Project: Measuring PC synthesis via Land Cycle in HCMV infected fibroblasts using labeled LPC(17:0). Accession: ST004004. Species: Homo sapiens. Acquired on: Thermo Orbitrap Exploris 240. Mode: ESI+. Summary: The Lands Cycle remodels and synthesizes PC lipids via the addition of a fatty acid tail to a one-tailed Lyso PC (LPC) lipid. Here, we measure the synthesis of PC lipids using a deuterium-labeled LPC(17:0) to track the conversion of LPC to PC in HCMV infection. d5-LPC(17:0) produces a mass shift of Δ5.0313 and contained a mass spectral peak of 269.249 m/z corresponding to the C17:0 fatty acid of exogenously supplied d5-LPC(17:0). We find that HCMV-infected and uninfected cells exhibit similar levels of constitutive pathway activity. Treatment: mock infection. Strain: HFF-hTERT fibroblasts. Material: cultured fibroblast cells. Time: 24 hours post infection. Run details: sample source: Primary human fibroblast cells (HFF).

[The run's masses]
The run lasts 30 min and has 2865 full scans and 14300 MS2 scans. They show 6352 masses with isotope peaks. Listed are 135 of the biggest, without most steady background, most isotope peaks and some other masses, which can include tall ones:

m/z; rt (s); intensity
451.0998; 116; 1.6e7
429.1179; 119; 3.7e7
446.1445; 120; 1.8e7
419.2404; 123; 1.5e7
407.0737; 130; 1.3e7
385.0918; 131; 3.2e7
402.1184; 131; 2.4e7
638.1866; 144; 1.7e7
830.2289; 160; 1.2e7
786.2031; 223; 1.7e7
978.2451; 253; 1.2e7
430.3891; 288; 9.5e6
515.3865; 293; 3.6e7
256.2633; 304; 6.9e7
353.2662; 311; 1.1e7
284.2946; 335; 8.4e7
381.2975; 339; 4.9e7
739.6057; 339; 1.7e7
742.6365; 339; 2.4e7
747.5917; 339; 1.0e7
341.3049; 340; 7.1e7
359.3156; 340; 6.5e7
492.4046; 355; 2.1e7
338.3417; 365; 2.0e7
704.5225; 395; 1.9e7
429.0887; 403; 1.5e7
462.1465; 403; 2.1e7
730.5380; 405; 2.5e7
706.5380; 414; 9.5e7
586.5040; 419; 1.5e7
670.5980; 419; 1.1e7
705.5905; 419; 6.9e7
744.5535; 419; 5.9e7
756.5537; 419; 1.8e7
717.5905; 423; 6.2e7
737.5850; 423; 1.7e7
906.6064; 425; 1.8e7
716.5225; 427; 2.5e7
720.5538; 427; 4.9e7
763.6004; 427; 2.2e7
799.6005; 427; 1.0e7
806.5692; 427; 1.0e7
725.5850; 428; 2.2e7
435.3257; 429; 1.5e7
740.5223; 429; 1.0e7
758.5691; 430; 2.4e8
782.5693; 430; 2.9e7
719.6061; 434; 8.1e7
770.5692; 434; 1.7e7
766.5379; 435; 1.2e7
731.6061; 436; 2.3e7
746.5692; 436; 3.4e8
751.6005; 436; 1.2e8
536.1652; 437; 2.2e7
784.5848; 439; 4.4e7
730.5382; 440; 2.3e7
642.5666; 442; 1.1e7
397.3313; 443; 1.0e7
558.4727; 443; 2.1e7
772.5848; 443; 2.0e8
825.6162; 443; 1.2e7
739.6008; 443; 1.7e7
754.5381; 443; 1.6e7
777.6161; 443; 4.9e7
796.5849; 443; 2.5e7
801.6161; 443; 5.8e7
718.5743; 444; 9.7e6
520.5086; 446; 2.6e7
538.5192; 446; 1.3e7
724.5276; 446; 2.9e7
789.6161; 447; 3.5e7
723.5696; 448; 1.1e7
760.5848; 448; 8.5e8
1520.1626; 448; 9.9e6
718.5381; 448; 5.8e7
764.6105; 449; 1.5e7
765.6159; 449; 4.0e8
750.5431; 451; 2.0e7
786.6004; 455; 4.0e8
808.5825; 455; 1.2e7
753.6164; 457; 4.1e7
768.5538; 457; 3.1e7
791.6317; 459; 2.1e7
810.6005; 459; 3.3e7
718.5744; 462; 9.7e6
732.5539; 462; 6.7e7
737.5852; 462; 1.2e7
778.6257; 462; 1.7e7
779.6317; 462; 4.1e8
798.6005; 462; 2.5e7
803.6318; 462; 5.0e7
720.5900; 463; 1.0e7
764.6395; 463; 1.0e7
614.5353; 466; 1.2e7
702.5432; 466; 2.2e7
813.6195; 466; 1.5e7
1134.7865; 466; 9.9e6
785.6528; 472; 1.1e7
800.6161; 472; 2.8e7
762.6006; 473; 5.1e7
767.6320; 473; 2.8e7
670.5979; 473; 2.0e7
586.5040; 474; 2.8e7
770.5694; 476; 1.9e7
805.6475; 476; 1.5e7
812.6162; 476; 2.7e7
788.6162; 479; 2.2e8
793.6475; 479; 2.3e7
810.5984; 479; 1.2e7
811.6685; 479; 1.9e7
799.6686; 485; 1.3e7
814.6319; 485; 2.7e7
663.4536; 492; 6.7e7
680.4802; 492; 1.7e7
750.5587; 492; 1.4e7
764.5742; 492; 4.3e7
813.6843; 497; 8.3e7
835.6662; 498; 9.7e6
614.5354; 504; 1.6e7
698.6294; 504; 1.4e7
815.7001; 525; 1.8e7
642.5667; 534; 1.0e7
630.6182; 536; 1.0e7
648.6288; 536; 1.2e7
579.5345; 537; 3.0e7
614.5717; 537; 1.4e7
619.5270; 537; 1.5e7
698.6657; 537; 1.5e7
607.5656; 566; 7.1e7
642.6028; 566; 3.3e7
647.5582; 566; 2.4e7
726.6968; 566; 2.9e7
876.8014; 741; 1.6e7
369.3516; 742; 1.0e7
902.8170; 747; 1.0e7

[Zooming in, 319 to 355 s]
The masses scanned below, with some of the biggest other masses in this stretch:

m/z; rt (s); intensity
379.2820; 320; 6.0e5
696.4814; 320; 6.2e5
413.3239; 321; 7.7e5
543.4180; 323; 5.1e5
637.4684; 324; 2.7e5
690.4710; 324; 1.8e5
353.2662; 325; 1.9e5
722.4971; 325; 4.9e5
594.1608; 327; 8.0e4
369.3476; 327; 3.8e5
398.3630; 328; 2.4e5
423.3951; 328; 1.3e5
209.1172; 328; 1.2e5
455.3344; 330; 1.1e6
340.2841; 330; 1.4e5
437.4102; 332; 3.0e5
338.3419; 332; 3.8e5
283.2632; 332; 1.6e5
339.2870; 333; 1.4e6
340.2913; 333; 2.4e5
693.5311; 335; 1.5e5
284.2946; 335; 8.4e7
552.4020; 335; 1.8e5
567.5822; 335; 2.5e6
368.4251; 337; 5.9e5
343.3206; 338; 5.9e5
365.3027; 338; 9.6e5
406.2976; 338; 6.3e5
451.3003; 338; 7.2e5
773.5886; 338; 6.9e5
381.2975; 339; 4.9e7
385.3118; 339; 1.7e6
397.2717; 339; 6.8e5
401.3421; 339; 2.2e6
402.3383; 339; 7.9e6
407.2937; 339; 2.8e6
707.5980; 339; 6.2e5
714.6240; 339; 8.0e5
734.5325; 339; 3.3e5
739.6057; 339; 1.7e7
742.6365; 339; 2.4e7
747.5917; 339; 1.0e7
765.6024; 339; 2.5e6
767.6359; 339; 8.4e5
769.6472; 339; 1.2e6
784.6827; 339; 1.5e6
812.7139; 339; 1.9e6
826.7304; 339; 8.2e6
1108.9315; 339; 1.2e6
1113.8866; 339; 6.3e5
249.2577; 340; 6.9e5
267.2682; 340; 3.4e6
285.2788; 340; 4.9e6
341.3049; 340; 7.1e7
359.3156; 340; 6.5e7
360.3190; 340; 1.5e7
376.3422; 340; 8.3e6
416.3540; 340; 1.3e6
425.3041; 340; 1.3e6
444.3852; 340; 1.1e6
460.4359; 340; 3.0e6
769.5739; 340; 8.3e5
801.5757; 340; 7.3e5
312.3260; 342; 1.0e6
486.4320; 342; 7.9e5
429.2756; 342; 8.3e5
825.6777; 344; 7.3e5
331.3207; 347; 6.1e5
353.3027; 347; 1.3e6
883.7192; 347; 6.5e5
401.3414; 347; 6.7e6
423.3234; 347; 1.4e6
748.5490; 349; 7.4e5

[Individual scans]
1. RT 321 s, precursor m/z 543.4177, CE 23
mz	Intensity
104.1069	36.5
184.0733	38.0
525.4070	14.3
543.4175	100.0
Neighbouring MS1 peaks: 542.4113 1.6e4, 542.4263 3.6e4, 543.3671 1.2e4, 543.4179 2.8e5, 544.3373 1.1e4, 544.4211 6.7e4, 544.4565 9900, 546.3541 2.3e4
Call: Precursor loses H2O to 525.4070. Candidate ion formulas, none certain: C30H59N2O4S+, score 0.15. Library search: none.

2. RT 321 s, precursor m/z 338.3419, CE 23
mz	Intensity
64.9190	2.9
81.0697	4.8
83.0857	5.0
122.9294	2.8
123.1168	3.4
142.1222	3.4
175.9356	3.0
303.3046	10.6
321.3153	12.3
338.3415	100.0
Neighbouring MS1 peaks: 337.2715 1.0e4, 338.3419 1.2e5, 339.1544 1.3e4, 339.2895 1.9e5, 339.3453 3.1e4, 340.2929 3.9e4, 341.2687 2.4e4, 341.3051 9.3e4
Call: A weak lead: FA 22:1 amide, C22H43NO, [M+H]+. Estimated probability 0.52.
Annotated peaks:
- 81.0697 C6H9+
- 83.0857 C6H11+
- 123.1168 C9H15+
- 142.1222 C8H16NO+ (C14H28 lost)
- 303.3046 C22H39+ (H2O + NH3 lost)
- 321.3153 C22H41O+ (NH3 lost)
- 338.3415 C22H44NO+ precursor

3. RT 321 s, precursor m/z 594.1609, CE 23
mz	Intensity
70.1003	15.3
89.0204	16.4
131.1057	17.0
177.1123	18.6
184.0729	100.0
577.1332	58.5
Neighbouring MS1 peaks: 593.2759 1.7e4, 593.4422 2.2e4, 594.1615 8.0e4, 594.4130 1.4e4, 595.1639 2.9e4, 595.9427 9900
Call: Precursor loses NH3 to 577.1332. Candidate ion formulas, none certain: C27H34BrFN3O6+, score 0.15. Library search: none.

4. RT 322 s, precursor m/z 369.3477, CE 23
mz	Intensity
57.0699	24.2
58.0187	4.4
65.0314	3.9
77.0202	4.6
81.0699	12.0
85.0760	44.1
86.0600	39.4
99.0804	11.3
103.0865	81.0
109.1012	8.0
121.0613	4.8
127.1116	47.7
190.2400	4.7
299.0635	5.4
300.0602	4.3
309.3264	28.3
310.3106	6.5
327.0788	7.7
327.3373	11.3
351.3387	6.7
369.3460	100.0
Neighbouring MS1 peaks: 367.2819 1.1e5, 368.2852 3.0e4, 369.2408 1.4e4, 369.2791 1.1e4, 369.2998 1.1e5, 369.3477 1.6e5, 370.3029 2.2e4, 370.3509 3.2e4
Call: Ion C22H45N2O2+, likely [M+H]+ of C22H44N2O2; structure open. Estimated probability 0.88.
Structure candidates for C22H44N2O2 [M+H]+, most likely first:
- 19% CCCCCCCCCCCCCCCCCC(=O)NCCNC(C)=O (in silico)
- 81% none of these
Annotated peaks:
- 57.0699 C4H9+
- 81.0699 C6H9+
- 85.0760 C4H9N2+
- 86.0600 C4H8NO+
- 99.0804 C6H11O+
- 103.0865 C4H11N2O+
- 109.1012 C8H13+
- 127.1116 C8H15O+
- 309.3264 C20H41N2+ (C2H4O2 lost)
- 310.3106 C20H40NO+ (C2H5NO lost)
- 327.3373 C20H43N2O+ (C2H2O lost)
- 369.3460 C22H45N2O2+ precursor

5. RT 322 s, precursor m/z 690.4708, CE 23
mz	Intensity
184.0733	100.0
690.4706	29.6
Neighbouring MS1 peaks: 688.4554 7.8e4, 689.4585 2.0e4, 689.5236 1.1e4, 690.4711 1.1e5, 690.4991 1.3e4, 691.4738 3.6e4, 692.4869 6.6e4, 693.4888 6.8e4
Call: A weak lead: PS 30:0, C36H70NO10P, [M+H-H2O]+. Estimated probability 0.57.
Annotated peaks:
- 184.0733 C5H15NO4P+
- 690.4706 C36H69NO9P+ precursor

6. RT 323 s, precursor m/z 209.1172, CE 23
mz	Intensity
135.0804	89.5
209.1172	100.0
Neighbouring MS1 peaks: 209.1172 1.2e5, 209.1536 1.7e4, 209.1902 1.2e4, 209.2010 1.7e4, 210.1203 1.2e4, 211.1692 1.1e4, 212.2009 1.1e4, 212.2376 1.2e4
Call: Ion formula C12H17O3+; adduct and structure open. Estimated probability 0.97.
Annotated peaks:
- 135.0804 C9H11O+ (C3H6O2 lost)
- 209.1172 C12H17O3+ precursor

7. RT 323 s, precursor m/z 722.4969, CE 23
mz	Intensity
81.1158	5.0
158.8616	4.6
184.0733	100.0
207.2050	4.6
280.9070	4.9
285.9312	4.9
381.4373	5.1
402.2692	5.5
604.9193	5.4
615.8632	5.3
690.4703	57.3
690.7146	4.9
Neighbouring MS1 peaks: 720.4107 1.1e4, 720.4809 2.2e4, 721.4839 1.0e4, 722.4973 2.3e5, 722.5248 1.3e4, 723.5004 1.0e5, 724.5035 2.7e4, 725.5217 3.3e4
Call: Ion formula probably C37H73NO10P+. A better scan would help confirm this. Estimated probability 0.72.
Annotated peaks:
- 184.0733 C5H15NO4P+
- 690.4703 C36H69NO9P+ (CH4O lost)

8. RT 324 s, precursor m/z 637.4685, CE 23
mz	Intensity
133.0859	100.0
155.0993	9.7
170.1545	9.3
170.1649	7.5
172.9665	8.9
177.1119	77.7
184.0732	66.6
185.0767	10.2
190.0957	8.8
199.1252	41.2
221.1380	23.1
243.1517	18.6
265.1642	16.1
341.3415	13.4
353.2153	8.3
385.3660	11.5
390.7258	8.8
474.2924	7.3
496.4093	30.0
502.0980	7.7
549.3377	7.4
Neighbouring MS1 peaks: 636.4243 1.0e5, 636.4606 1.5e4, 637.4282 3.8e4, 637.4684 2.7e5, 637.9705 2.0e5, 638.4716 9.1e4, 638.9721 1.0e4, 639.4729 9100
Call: No confident formula. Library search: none.

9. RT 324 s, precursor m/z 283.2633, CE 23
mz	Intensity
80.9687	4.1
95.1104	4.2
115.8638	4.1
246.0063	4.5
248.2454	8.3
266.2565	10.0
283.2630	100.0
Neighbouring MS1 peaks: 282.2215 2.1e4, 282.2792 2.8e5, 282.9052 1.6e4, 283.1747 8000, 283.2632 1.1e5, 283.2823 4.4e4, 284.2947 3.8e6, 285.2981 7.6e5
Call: Ion formula probably C18H35O2+. This ion alone may not settle the call.

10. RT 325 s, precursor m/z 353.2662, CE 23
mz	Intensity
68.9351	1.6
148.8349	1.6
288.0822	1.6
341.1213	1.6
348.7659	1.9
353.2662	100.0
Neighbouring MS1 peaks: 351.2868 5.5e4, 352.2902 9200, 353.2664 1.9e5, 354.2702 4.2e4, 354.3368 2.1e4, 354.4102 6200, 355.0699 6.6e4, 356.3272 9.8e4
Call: Likely siloxane background ion. A better scan would help confirm this. Estimated probability 0.93.

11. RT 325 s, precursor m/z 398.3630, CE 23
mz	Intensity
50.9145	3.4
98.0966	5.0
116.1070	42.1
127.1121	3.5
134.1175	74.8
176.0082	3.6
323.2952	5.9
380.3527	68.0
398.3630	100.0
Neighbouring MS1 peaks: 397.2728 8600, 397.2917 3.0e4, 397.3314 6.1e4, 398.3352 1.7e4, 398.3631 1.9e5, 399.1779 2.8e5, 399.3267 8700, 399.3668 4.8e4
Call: A weak lead: FA 18:1 amide of diisopropanolamine, C24H47NO3, [M+H]+. Estimated probability 0.62.
Annotated peaks:
- 98.0966 C6H12N+
- 116.1070 C6H14NO+
- 127.1121 C8H15O+
- 134.1175 C6H16NO2+
- 323.2952 C21H39O2+ (C3H9NO lost)
- 380.3527 C24H46NO2+ (H2O lost)
- 398.3630 C24H48NO3+ precursor

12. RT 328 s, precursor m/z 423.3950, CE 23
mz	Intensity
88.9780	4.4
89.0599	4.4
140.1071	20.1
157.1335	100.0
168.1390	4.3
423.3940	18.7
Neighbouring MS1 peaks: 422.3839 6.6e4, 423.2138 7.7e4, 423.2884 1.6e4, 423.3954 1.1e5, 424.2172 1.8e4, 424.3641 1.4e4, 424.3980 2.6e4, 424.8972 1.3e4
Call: Ion formula C26H51N2O2+; adduct and structure open. Estimated probability 0.97.
Annotated peaks:
- 140.1071 C8H14NO+
- 157.1335 C8H17N2O+
- 168.1390 C10H18NO+
- 423.3940 C26H51N2O2+ precursor

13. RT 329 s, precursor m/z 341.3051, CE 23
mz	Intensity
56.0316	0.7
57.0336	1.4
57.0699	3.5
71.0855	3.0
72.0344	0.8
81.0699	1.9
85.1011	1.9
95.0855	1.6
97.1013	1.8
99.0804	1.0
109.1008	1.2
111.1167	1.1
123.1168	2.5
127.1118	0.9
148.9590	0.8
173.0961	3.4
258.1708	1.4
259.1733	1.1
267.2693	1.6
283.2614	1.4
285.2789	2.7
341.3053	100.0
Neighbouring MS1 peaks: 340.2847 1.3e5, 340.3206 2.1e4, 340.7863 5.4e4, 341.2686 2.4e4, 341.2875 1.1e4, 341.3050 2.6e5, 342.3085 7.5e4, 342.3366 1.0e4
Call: Ion formula C21H41O3+; adduct and structure open. Estimated probability 1.00. Class: Glycerolipids.
Annotated peaks:
- 57.0336 C3H5O+
- 57.0699 C4H9+
- 71.0855 C5H11+
- 81.0699 C6H9+
- 85.1011 C6H13+
- 95.0855 C7H11+
- 97.1013 C7H13+
- 99.0804 C6H11O+
- 109.1008 C8H13+
- 111.1167 C8H15+
- 123.1168 C9H15+
- 127.1118 C8H15O+
- 285.2789 C18H37O2+ (C3H4O lost)
- 341.3053 C21H41O3+ precursor

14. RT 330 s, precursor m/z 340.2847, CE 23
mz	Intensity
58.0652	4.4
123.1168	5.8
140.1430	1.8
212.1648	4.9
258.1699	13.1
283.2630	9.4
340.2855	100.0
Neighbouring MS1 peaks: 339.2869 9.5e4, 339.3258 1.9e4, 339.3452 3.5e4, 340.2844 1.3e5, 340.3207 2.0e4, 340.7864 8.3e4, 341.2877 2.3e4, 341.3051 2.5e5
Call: Ion formula probably C20H38NO3+. Estimated probability 0.77.
Structure candidates for C20H37NO3 [M+H]+, most likely first:
- 10% (2,2,6,6-tetramethylpiperidin-4-yl) 10-oxoundecanoate, CC(=O)CCCCCCCCC(=O)OC1CC(C)(C)NC(C)(C)C1
- 4% CCCCCCCCCC(=O)C(=O)OC1CC(C)(C)NC(C)(C)C1 (in silico)
- 86% none of these
Annotated peaks:
- 58.0652 C3H8N+
- 123.1168 C9H15+
- 140.1430 C9H18N+
- 212.1648 C12H22NO2+ (C8H16O lost)
- 283.2630 C18H35O2+ (C2H3NO lost)
- 340.2855 C20H38NO3+ precursor

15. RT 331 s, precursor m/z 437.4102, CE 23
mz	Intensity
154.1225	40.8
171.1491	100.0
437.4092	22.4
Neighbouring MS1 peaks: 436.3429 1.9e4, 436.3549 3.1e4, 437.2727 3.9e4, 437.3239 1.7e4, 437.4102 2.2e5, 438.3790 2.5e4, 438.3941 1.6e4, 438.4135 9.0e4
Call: Ion formula probably C27H53N2O2+. Estimated probability 0.64.
Annotated peaks:
- 154.1225 C9H16NO+
- 171.1491 C9H19N2O+
- 437.4092 C27H53N2O2+ precursor

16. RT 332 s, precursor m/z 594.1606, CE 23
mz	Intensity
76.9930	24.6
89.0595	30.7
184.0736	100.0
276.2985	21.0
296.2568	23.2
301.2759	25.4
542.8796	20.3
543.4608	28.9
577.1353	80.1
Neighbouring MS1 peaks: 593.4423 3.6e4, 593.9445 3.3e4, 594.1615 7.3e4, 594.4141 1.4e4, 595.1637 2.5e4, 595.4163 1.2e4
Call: Level 4: C22H37KNO13S+.
Annotated peaks:
- 89.0595 C4H9O2+
- 577.1353 C22H34KO13S+ (NH3 lost)

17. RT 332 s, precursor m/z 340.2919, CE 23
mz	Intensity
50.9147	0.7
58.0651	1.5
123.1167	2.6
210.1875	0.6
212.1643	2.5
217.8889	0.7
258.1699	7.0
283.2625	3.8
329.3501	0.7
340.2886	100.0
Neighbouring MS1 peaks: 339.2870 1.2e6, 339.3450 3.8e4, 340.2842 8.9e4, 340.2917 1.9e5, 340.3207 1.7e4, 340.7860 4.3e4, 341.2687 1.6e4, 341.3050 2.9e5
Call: Ion formula probably C21H39O3+. What was isolated is the M+1 isotope of that ion.

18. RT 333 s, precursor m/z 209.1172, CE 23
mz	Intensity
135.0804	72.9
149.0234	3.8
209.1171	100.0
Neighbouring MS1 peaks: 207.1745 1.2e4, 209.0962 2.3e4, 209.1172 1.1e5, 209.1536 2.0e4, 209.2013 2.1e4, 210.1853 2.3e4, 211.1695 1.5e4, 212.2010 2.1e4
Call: Ion formula C12H17O3+; adduct and structure open. Estimated probability 0.99.
Annotated peaks:
- 135.0804 C9H11O+ (C3H6O2 lost)
- 209.1171 C12H17O3+ precursor

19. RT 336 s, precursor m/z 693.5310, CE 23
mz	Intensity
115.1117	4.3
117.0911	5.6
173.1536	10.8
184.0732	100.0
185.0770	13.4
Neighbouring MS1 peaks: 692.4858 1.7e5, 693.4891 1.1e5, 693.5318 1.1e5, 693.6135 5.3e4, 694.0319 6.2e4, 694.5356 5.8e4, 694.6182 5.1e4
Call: No confident formula. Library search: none. The spectrum may be mixed.

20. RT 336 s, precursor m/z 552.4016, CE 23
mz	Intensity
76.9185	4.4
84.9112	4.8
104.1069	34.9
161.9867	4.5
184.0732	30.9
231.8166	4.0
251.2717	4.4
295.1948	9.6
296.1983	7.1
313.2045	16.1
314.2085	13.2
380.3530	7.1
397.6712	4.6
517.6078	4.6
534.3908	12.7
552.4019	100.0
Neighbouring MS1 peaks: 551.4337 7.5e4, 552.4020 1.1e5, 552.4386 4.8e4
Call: Lipid: LPC 20:0 (C28H58NO7P, [M+H]+). The spectrum gives chain length, not branching or attachment site.
Annotated peaks:
- 104.1069 C5H14NO+
- 184.0732 C5H15NO4P+
- 296.1983 C13H31NO4P+
- 314.2085 C13H33NO5P+
- 380.3530 C24H46NO2+
- 534.3908 C28H57NO6P+ (H2O lost)
- 552.4019 C28H59NO7P+ precursor

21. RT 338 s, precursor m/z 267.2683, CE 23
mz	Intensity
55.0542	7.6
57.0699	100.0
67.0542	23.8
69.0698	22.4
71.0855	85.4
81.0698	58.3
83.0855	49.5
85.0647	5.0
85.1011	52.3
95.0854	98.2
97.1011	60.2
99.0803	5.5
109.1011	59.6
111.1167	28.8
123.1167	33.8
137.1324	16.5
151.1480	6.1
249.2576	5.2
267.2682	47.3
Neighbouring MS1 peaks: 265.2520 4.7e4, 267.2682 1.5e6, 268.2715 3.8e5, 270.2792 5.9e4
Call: Ion formula C18H35O+; adduct and structure open. Estimated probability 1.00. Class: Fatty Acyls.
Annotated peaks:
- 55.0542 C4H7+
- 57.0699 C4H9+
- 67.0542 C5H7+
- 69.0698 C5H9+ (C13H26O lost)
- 71.0855 C5H11+ (C13H24O lost)
- 81.0698 C6H9+ (C12H26O lost)
- 83.0855 C6H11+ (C12H24O lost)
- 85.0647 C5H9O+ (C13H26 lost)
- 85.1011 C6H13+ (C12H22O lost)
- 95.0854 C7H11+ (C11H24O lost)
- 97.1011 C7H13+ (C11H22O lost)
- 99.0803 C6H11O+ (C12H24 lost)
- 109.1011 C8H13+ (C10H22O lost)
- 111.1167 C8H15+ (C10H20O lost)
- 123.1167 C9H15+ (C9H20O lost)
- 137.1324 C10H17+ (C8H18O lost)
- 151.1480 C11H19+ (C7H16O lost)
- 249.2576 C18H33+ (H2O lost)
- 267.2682 C18H35O+ precursor

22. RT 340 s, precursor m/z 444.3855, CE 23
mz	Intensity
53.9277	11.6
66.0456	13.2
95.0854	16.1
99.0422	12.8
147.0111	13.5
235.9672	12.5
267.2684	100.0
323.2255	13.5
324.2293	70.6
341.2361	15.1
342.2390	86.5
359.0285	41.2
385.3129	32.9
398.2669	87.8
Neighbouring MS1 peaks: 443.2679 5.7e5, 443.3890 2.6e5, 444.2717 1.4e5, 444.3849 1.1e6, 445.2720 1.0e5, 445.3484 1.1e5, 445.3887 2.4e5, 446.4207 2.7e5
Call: Precursor loses C3H9N to 385.3129. No confident formula. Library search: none.

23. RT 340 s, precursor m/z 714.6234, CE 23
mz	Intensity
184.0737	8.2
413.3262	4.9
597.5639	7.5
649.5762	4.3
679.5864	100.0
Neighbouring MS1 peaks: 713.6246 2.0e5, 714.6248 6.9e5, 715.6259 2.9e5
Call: Ion C42H84NO7+, likely [M+NH4]+ of C42H80O7; structure open. Estimated probability 0.90.
Annotated peaks:
- 413.3262 C24H45O5+
- 649.5762 C41H77O5+
- 679.5864 C42H79O6+ (H2O + NH3 lost)

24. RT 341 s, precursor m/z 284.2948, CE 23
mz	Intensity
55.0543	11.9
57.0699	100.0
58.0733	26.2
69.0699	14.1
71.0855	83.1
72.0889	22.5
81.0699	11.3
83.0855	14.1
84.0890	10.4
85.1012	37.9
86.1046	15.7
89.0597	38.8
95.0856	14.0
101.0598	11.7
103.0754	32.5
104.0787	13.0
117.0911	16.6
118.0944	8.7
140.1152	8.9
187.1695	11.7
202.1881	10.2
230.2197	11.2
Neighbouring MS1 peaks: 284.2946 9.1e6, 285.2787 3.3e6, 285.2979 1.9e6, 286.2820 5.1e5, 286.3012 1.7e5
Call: Ion formula probably C18H38NO+. Estimated probability 0.85.
Annotated peaks:
- 55.0543 C4H7+
- 57.0699 C4H9+
- 69.0699 C5H9+
- 71.0855 C5H11+
- 81.0699 C6H9+
- 83.0855 C6H11+
- 85.1012 C6H13+ (C12H25NO lost)
- 95.0856 C7H11+

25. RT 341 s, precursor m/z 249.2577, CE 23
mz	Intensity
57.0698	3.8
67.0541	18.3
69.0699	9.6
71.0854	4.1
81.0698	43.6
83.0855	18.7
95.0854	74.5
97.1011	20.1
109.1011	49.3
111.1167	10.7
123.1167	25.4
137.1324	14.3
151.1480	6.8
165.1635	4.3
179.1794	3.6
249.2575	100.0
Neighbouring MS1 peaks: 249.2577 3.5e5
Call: Ion formula C18H33+; adduct and structure open. Estimated probability 1.00.
Annotated peaks:
- 57.0698 C4H9+ (C14H24 lost)
- 67.0541 C5H7+ (C13H26 lost)
- 69.0699 C5H9+ (C13H24 lost)
- 71.0854 C5H11+ (C13H22 lost)
- 81.0698 C6H9+ (C12H24 lost)
- 83.0855 C6H11+ (C12H22 lost)
- 95.0854 C7H11+ (C11H22 lost)
- 97.1011 C7H13+ (C11H20 lost)
- 109.1011 C8H13+ (C10H20 lost)
- 111.1167 C8H15+ (C10H18 lost)
- 123.1167 C9H15+ (C9H18 lost)
- 137.1324 C10H17+ (C8H16 lost)
- 151.1480 C11H19+ (C7H14 lost)
- 165.1635 C12H21+ (C6H12 lost)
- 179.1794 C13H23+ (C5H10 lost)
- 249.2575 C18H33+ precursor

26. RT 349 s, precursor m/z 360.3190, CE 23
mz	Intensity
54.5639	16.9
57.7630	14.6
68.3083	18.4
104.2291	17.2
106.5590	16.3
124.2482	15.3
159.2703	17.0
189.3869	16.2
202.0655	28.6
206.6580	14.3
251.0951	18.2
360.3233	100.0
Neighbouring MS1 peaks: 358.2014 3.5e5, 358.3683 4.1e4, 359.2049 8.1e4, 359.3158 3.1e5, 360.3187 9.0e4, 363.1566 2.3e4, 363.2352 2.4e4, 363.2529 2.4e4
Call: Ion formula probably C21H43O4+. What was isolated is the M+1 isotope of that ion.

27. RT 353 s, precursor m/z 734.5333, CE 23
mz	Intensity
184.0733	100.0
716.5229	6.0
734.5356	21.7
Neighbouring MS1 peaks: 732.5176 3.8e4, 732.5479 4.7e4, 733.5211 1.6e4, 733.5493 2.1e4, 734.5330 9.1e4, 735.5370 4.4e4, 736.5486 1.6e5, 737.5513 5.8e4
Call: Ion formula C39H77NO9P+; adduct and structure open. Estimated probability 0.98. Class: Glycerophospholipids.
Annotated peaks:
- 184.0733 C5H15NO4P+
- 716.5229 C39H75NO8P+ (H2O lost)
- 734.5356 C39H77NO9P+ precursor

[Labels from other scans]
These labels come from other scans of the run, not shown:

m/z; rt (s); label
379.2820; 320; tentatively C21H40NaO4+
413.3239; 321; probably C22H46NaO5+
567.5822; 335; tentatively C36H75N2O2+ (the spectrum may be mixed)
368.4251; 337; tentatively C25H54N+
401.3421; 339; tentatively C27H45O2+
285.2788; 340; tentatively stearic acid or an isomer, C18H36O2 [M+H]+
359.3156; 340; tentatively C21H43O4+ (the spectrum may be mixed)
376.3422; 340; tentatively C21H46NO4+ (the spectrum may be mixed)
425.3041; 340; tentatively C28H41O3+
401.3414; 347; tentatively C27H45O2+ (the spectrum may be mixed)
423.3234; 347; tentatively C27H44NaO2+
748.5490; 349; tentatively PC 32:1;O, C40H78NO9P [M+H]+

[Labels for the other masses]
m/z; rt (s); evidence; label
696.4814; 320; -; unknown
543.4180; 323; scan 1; unknown
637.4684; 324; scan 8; unknown
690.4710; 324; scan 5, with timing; tentatively PS 30:0, C36H70NO10P [M+H-H2O]+, though it may just be an in-source fragment of the molecule that gives 722.4971 (tentatively C37H73NO10P+)
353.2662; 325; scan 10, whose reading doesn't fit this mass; unknown
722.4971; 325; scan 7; tentatively C37H73NO10P+
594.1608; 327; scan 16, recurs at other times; C22H37KNO13S+ (perhaps background, or a peak's tail)
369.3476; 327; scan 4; probably C22H44N2O2 [M+H]+
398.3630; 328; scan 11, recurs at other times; tentatively FA 18:1 amide of diisopropanolamine, C24H47NO3 [M+H]+, usually a lab contaminant (perhaps background, or a peak's tail)
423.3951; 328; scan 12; C26H51N2O2+
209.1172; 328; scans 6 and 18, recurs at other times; C12H17O3+ (perhaps background, or a peak's tail)
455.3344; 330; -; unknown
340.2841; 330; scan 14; tentatively C20H38NO3+
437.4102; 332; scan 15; tentatively C27H53N2O2+
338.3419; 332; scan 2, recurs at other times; tentatively FA 22:1 amide, C22H43NO [M+H]+, usually a lab contaminant (perhaps background, or a peak's tail)
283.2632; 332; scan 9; tentatively C18H35O2+
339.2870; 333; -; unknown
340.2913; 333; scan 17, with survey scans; probably an isotope peak of 339.2870
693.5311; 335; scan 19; unknown
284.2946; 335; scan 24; tentatively C18H38NO+
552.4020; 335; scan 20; LPC 20:0, C28H58NO7P [M+H]+
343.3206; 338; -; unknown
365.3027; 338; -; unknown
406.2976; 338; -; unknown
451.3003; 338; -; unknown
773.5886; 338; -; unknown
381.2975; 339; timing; probably [M+Na]+ of the molecule that gives 359.3156 (tentatively C21H42O4)
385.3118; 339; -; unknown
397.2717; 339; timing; probably [M+K]+ of the molecule that gives 359.3156 (tentatively C21H42O4)
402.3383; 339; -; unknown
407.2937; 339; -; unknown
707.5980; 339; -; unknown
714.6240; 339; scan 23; probably C42H80O7 [M+NH4]+
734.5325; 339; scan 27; C39H77NO9P+
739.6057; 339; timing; probably [2M+Na]+ of the molecule that gives 359.3156 (tentatively C21H42O4)
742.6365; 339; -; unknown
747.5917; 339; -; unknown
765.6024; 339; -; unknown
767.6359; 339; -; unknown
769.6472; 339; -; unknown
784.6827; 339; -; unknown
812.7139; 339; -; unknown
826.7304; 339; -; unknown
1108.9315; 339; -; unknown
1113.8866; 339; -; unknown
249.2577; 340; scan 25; C18H33+
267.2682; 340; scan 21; C18H35O+
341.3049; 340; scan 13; C21H41O3+
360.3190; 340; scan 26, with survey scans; probably an isotope peak of 359.3156
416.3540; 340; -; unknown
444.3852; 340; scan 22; unknown
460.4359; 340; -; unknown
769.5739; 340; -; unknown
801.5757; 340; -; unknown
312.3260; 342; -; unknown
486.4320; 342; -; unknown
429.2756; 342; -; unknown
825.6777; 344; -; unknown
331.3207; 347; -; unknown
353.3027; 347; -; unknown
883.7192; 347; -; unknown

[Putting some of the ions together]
- At 340 s, 4 masses probably come from one molecule, C21H42O4: 359.3156 [M+H]+, 381.2975 [M+Na]+, 397.2717 [M+K]+ and 739.6057 [2M+Na]+.